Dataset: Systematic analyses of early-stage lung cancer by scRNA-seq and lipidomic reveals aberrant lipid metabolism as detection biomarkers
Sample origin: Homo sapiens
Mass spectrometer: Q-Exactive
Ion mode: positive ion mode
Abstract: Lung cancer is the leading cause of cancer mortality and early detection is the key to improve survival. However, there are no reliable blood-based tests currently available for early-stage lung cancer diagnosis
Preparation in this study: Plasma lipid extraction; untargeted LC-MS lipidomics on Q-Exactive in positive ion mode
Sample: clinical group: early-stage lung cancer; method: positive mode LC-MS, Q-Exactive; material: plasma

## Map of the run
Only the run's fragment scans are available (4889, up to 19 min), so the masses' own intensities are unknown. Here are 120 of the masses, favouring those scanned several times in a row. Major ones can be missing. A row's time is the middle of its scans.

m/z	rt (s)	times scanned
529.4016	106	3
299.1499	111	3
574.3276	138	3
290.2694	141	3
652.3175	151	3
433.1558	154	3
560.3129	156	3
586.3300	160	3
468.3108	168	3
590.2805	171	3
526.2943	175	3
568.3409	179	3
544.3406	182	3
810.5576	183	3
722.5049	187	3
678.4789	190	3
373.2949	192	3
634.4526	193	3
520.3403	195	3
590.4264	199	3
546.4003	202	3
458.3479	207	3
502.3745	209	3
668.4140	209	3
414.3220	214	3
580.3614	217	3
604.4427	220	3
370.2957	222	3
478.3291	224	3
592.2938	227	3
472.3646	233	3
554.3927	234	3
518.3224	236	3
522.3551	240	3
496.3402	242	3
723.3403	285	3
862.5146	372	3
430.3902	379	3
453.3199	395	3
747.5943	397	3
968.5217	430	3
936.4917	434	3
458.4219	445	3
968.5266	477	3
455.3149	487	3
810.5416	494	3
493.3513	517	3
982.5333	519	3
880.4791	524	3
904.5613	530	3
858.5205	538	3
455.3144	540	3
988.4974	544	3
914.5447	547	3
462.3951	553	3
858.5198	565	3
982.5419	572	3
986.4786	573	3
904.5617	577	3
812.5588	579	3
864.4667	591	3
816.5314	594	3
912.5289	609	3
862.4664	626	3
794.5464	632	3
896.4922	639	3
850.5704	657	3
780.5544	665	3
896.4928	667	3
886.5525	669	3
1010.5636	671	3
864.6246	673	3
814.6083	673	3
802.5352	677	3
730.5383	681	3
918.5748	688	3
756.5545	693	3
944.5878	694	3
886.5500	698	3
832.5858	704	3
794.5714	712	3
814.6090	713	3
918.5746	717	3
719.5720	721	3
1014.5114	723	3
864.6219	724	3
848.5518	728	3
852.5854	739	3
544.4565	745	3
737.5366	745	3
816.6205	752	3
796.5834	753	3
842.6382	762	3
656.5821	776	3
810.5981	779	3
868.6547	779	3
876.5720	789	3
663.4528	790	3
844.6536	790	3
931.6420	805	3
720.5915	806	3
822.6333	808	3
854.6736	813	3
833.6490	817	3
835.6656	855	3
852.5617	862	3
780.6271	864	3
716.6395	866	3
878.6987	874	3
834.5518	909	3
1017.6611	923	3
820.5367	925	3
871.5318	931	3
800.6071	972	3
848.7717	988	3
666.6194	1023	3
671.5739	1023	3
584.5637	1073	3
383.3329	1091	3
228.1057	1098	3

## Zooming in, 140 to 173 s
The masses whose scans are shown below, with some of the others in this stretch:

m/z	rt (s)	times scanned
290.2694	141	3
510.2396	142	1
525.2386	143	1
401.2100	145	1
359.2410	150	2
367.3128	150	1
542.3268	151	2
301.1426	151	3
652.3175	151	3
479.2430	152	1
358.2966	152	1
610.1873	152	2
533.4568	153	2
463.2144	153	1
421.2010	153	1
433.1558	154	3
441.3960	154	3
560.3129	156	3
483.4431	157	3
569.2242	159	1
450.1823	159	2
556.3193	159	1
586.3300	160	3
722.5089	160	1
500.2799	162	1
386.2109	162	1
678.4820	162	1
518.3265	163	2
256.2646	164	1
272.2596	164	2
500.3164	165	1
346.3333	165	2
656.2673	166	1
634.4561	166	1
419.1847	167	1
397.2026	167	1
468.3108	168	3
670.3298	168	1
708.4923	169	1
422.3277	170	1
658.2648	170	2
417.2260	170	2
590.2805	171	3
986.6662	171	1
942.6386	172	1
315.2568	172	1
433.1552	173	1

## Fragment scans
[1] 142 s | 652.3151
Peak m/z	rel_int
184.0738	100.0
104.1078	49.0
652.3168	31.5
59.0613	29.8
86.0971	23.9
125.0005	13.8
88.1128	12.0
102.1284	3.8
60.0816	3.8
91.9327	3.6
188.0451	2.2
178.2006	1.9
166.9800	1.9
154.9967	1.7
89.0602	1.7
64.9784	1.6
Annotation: Small ions: 104.1078 C5H14NO+, 88.1128 C5H14N+, 86.0971 C5H12N+, 59.0613 C2H7N2+. Commonly read as 104.1078 (choline), though other structures fit. No formula scored well. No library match.

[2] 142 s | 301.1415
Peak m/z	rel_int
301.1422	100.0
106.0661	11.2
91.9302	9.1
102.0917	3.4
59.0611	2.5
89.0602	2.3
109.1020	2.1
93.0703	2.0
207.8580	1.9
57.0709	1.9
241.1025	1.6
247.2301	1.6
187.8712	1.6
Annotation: Small ions: 109.1020 C8H13+, 106.0661 C7H8N+, 93.0703 C7H9+, 89.0602 C4H9O2+, 59.0611 C2H7N2+, 57.0709 C4H9+. Commonly read as 89.0602 (polyethylene glycol unit), though other structures fit. No formula scored well. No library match.

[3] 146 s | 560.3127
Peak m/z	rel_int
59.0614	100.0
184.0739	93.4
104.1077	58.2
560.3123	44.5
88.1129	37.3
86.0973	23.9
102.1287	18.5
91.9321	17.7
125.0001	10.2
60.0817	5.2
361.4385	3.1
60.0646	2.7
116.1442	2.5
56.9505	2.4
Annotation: Small ions: 104.1077 C5H14NO+, 102.1287 C6H16N+, 88.1129 C5H14N+, 86.0973 C5H12N+, 60.0817 C3H10N+, 59.0614 C2H7N2+. Commonly read as 104.1077 (choline), though other structures fit. No formula scored well. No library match.

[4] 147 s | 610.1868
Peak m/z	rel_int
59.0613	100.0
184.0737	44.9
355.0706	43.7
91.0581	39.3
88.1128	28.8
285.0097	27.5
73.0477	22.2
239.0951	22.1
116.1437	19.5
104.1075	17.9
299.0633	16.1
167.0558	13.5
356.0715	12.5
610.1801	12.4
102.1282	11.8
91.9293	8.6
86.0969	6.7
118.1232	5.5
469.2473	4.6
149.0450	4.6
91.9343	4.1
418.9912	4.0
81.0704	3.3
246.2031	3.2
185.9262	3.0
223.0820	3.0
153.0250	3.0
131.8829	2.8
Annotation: Reads as siloxane background ion. This scan alone may not settle the call. (p = 0.93)

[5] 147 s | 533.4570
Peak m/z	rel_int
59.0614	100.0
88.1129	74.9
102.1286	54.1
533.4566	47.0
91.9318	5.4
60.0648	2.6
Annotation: Best ion formula, uncertain: C32H62NaO4+. Another ion of the same compound would help confirm this. Some main peaks are unassigned, so the spectrum may be mixed.

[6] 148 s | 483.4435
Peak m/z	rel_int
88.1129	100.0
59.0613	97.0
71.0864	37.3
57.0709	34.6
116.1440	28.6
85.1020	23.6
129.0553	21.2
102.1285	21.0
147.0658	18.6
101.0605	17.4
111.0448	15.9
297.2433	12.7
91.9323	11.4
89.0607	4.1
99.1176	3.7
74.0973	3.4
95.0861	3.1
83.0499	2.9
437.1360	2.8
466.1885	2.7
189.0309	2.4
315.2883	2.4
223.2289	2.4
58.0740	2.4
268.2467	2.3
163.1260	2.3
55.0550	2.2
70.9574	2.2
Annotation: Best ion formula, uncertain: C30H59O4+. This scan alone may not settle the call. Some main peaks are unassigned, so the spectrum may be mixed.

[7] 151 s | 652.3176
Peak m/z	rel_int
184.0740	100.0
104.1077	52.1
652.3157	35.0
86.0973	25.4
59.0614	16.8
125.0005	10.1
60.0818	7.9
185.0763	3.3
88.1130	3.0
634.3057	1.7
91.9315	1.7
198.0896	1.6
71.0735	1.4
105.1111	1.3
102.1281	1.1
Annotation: Small ions: 104.1077 C5H14NO+, 86.0973 C5H12N+, 60.0818 C3H10N+, 59.0614 C2H7N2+. Commonly read as 104.1077 (choline), though other structures fit. No formula scored well. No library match.

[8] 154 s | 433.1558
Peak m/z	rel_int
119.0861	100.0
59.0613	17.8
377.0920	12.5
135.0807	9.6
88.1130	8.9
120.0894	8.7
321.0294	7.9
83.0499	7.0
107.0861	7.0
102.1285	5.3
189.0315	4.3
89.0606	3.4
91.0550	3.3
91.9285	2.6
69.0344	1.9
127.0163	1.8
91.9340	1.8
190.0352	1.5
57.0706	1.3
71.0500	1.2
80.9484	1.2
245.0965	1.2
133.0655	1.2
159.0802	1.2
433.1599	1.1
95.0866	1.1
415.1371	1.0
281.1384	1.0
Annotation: Small ions: 119.0861 C9H11+, 107.0861 C8H11+, 102.1285 C6H16N+, 88.1130 C5H14N+, 59.0613 C2H7N2+. Tentative formulas, best first: C20H25N4O5S+ 0.10. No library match.

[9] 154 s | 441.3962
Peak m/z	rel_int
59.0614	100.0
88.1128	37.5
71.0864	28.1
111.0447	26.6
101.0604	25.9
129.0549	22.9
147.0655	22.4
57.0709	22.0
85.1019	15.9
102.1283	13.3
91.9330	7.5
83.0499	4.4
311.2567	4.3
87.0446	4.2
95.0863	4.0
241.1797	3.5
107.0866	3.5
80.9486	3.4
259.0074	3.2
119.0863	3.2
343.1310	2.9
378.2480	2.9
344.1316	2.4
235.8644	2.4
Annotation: Likely formula C27H52O4 ([M+H]+, ion C27H53O4+). (p = 0.89). Likely class: Fatty Acyls.
Peaks: 147.0655 C6H11O4+; 129.0549 C6H9O3+; 111.0447 C6H7O2+; 101.0604 C5H9O2+; 95.0863 C7H11+; 87.0446 C4H7O2+; 85.1019 C6H13+; 83.0499 C5H7O+; 71.0864 C5H11+; 57.0709 C4H9+
Possible structures for C27H52O4 [M+H]+ (probability): CCCCCCCCCCCCCOC(=O)CCCCC(=O)OCCCCCCCC (in silico), p=0.14; something else, p=0.86

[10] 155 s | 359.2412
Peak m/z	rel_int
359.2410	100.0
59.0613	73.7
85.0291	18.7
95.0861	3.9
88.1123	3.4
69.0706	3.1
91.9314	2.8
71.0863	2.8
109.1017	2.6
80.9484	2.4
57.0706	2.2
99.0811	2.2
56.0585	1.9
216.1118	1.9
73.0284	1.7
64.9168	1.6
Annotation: The ion is C17H36NaO6+. Another ion of the same compound would help confirm this.

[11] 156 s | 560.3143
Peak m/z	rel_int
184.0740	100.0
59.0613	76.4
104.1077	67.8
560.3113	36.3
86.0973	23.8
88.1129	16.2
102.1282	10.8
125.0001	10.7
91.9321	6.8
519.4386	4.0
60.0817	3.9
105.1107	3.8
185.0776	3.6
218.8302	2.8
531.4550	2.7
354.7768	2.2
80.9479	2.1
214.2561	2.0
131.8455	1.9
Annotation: Small ions: 104.1077 C5H14NO+, 102.1282 C6H16N+, 88.1129 C5H14N+, 86.0973 C5H12N+, 59.0613 C2H7N2+. Commonly read as 104.1077 (choline), though other structures fit. No formula scored well. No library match.

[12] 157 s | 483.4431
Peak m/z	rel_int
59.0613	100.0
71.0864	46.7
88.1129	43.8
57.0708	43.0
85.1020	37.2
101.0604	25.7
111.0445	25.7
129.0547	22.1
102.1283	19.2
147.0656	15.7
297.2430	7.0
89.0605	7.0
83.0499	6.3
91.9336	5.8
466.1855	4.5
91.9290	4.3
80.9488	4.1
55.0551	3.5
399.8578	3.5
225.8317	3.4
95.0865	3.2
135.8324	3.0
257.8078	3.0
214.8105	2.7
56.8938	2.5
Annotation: Likely formula C30H58O4 ([M+H]+, ion C30H59O4+). (p = 0.91). Likely class: Fatty Acyls. This scan alone may not settle the call.
Peaks: 297.2430 C18H33O3+; 147.0656 C6H11O4+; 129.0547 C6H9O3+; 111.0445 C6H7O2+; 101.0604 C5H9O2+; 85.1020 C6H13+; 83.0499 C5H7O+; 71.0864 C5H11+; 57.0708 C4H9+
Possible structures for C30H58O4 [M+H]+ (probability): bis(10-methylundecyl) hexanedioate, CC(C)CCCCCCCCCOC(=O)CCCCC(=O)OCCCCCCCCCC(C)C, p=0.15; didodecyl hexanedioate, CCCCCCCCCCCCOC(=O)CCCCC(=O)OCCCCCCCCCCCC, p=0.14; bis(2-ethyldecyl) hexanedioate, CCCCCCCCC(CC)COC(=O)CCCCC(=O)OCC(CC)CCCCCCCC, p=0.04; bis(2-butyloctyl) hexanedioate, CCCCCCC(CCCC)COC(=O)CCCCC(=O)OCC(CCCC)CCCCCC, p=0.04; something else, p=0.63

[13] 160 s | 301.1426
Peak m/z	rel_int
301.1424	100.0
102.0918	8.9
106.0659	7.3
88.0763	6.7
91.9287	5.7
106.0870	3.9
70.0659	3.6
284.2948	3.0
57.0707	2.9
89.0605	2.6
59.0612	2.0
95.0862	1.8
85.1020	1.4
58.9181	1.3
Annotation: Small ions: 106.0870 C4H12NO2+, 106.0659 C7H8N+, 95.0862 C7H11+, 89.0605 C4H9O2+, 88.0763 C4H10NO+, 85.1020 C6H13+, 70.0659 C4H8N+, 59.0612 C2H7N2+, 57.0707 C4H9+. Commonly read as 89.0605 (polyethylene glycol unit), 70.0659 (proline immonium), though other structures fit. No formula scored well. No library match.

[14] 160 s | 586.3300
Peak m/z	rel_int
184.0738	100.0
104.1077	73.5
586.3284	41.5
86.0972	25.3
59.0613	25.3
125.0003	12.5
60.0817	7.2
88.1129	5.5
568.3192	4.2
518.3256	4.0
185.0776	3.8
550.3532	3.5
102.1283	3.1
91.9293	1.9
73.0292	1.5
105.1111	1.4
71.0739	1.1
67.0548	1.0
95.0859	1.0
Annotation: Small ions: 104.1077 C5H14NO+, 88.1129 C5H14N+, 86.0972 C5H12N+, 60.0817 C3H10N+, 59.0613 C2H7N2+. Commonly read as 104.1077 (choline), though other structures fit. No formula scored well. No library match.

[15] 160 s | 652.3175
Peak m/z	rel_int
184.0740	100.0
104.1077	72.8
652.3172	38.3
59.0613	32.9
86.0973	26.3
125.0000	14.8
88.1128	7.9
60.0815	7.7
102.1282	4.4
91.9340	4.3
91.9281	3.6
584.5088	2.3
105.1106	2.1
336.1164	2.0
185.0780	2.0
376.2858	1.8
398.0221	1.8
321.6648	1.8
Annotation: Small ions: 104.1077 C5H14NO+, 88.1128 C5H14N+, 86.0973 C5H12N+, 60.0815 C3H10N+, 59.0613 C2H7N2+. Commonly read as 104.1077 (choline), though other structures fit. No formula scored well. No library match.

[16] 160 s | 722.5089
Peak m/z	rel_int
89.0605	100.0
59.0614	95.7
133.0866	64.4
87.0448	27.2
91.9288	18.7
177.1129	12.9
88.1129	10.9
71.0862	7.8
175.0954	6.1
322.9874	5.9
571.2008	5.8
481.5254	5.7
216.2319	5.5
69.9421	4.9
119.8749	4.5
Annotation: Likely formula C37H68O12 ([M+NH4]+, ion C37H72NO12+). This scan alone may not settle the call. (p = 0.71).
Peaks: 216.2319 C13H30NO+; 177.1129 C8H17O4+; 133.0866 C6H13O3+; 89.0605 C4H9O2+; 87.0448 C4H7O2+; 71.0862 C5H11+
Possible structures for C37H68O12 [M+NH4]+ (probability): CCCCCCCCCc1ccc(OCCOCCOCCOCCOCCOCCOCCOCCOCCOCCOCCO)cc1, p=0.31; something else, p=0.69

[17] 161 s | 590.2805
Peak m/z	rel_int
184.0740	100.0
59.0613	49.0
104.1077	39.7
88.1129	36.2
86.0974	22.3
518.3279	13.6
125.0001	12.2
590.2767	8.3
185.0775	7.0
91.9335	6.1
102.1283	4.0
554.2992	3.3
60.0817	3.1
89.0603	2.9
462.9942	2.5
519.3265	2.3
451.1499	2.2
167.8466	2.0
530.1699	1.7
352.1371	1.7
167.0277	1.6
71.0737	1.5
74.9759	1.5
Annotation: Small ions: 104.1077 C5H14NO+, 88.1129 C5H14N+, 86.0974 C5H12N+, 59.0613 C2H7N2+. Commonly read as 104.1077 (choline), though other structures fit. No formula scored well. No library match.

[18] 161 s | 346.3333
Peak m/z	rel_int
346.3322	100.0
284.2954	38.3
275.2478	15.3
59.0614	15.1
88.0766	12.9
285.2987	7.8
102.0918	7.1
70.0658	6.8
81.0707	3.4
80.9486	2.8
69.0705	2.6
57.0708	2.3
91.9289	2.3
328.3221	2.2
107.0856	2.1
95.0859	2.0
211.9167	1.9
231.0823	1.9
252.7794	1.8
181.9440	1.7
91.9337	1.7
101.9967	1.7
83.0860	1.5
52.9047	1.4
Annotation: Best ion formula, uncertain: C20H44NO3+. This scan alone may not settle the call. (p = 0.76).
Peaks: 346.3322 precursor; 328.3221 C20H42NO2+ (H2O lost); 284.2954 C18H38NO+ (C2H6O2 lost); 107.0856 C8H11+; 102.0918 C5H12NO+; 95.0859 C7H11+; 88.0766 C4H10NO+; 81.0707 C6H9+; 70.0658 C4H8N+; 69.0705 C5H9+; 57.0708 C4H9+
Possible structures (probability): 2-[2-(2-hydroxyethoxy)ethyl-tetradecylamino]ethanol, CCCCCCCCCCCCCCN(CCO)CCOCCO as [M+H]+, p=0.33; tris(2-hydroxyethyl)-tetradecylazanium, CCCCCCCCCCCCCC[N+](CCO)(CCO)CCO as [M]+, p=0.22; something else, p=0.45

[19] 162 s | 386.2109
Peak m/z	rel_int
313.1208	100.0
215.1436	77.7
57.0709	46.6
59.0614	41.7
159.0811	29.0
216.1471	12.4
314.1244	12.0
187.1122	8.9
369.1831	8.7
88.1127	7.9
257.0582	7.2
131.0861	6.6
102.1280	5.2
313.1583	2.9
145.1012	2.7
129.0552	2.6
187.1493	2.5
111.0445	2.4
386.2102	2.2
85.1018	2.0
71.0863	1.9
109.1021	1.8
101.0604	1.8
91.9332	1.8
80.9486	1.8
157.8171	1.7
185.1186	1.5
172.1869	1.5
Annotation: Small ions: 131.0861 C10H11+, 102.1280 C6H16N+, 88.1127 C5H14N+, 59.0614 C2H7N2+, 57.0709 C4H9+. No formula scored well. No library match.

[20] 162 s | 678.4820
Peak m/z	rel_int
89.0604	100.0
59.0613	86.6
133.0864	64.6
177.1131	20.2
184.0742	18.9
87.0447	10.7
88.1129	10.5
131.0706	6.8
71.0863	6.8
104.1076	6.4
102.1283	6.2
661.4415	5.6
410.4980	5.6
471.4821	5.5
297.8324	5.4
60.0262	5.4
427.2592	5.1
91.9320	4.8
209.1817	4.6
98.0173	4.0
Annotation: Likely formula C35H64O11 ([M+NH4]+, ion C35H68NO11+). This scan alone may not settle the call. (p = 0.85).
Peaks: 471.4821 C30H63O3+; 427.2592 C19H39O10+; 177.1131 C8H17O4+; 133.0864 C6H13O3+; 131.0706 C6H11O3+; 89.0604 C4H9O2+; 87.0447 C4H7O2+; 71.0863 C5H11+
Possible structures for C35H64O11 [M+NH4]+ (probability): CCCCCCCCCc1ccc(OCCOCCOCCOCCOCCOCCOCCOCCOCCOCCO)cc1, p=0.39; CCCCCCC(C)(C)c1ccc(OCCOCCOCCOCCOCCOCCOCCOCCOCCOCCO)cc1, p=0.05; CCCCCCCCCc1ccccc1OCCOCCOCCOCCOCCOCCOCCOCCOCCOCCO, p=0.03; CC(C)C(C)CC(C)(C)c1ccc(OCCOCCOCCOCCOCCOCCOCCOCCOCCOCCO)cc1, p=0.03; something else, p=0.50

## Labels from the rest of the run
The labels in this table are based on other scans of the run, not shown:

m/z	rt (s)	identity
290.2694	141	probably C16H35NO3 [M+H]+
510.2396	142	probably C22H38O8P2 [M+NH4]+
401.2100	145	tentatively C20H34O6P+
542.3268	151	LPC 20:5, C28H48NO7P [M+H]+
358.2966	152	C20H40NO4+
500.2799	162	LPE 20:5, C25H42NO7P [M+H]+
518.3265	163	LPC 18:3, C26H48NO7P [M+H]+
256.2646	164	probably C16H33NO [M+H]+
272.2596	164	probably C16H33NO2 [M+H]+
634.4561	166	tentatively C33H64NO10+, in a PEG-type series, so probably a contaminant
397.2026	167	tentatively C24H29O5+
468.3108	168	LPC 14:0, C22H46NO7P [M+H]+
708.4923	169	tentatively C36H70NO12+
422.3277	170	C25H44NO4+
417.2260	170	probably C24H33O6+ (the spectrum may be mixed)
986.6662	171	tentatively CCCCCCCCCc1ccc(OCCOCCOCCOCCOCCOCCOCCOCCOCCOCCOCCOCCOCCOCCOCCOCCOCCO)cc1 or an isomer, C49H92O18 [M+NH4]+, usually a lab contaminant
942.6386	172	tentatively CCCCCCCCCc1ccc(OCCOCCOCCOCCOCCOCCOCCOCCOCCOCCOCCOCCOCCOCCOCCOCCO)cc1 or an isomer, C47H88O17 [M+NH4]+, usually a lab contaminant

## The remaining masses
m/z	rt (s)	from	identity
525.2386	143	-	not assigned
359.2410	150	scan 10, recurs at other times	probably C17H36NaO6+ (perhaps background, or a peak's tail)
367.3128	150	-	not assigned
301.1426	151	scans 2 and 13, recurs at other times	not assigned (perhaps background, or a peak's tail)
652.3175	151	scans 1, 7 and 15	not assigned
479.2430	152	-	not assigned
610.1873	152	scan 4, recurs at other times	probably a siloxane background ion (perhaps background, or a peak's tail)
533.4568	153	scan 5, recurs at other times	tentatively C32H62NaO4+ (the spectrum may be mixed) (perhaps background, or a peak's tail)
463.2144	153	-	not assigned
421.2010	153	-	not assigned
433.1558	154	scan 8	not assigned
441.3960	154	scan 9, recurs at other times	probably C27H52O4 [M+H]+ (perhaps background, or a peak's tail)
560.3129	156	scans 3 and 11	not assigned
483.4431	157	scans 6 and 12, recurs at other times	probably C30H58O4 [M+H]+ (perhaps background, or a peak's tail)
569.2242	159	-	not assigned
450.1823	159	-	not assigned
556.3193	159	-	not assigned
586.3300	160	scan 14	not assigned
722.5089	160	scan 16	probably C37H68O12 [M+NH4]+, in a PEG-type series, so probably a contaminant
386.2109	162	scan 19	not assigned
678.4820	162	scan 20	probably C35H64O11 [M+NH4]+, in a PEG-type series, so probably a contaminant
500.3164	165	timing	probably [M+H-H2O]+ of the molecule that gives 518.3265 (LPC 18:3)
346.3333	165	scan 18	tentatively C20H44NO3+
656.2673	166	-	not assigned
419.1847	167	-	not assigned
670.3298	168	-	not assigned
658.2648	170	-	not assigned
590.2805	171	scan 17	not assigned
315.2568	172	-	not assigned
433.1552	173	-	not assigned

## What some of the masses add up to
- At 163 s, 2 masses probably come from one molecule, LPC 18:3 (C26H48NO7P): 518.3265 [M+H]+ and 500.3164 [M+H-H2O]+.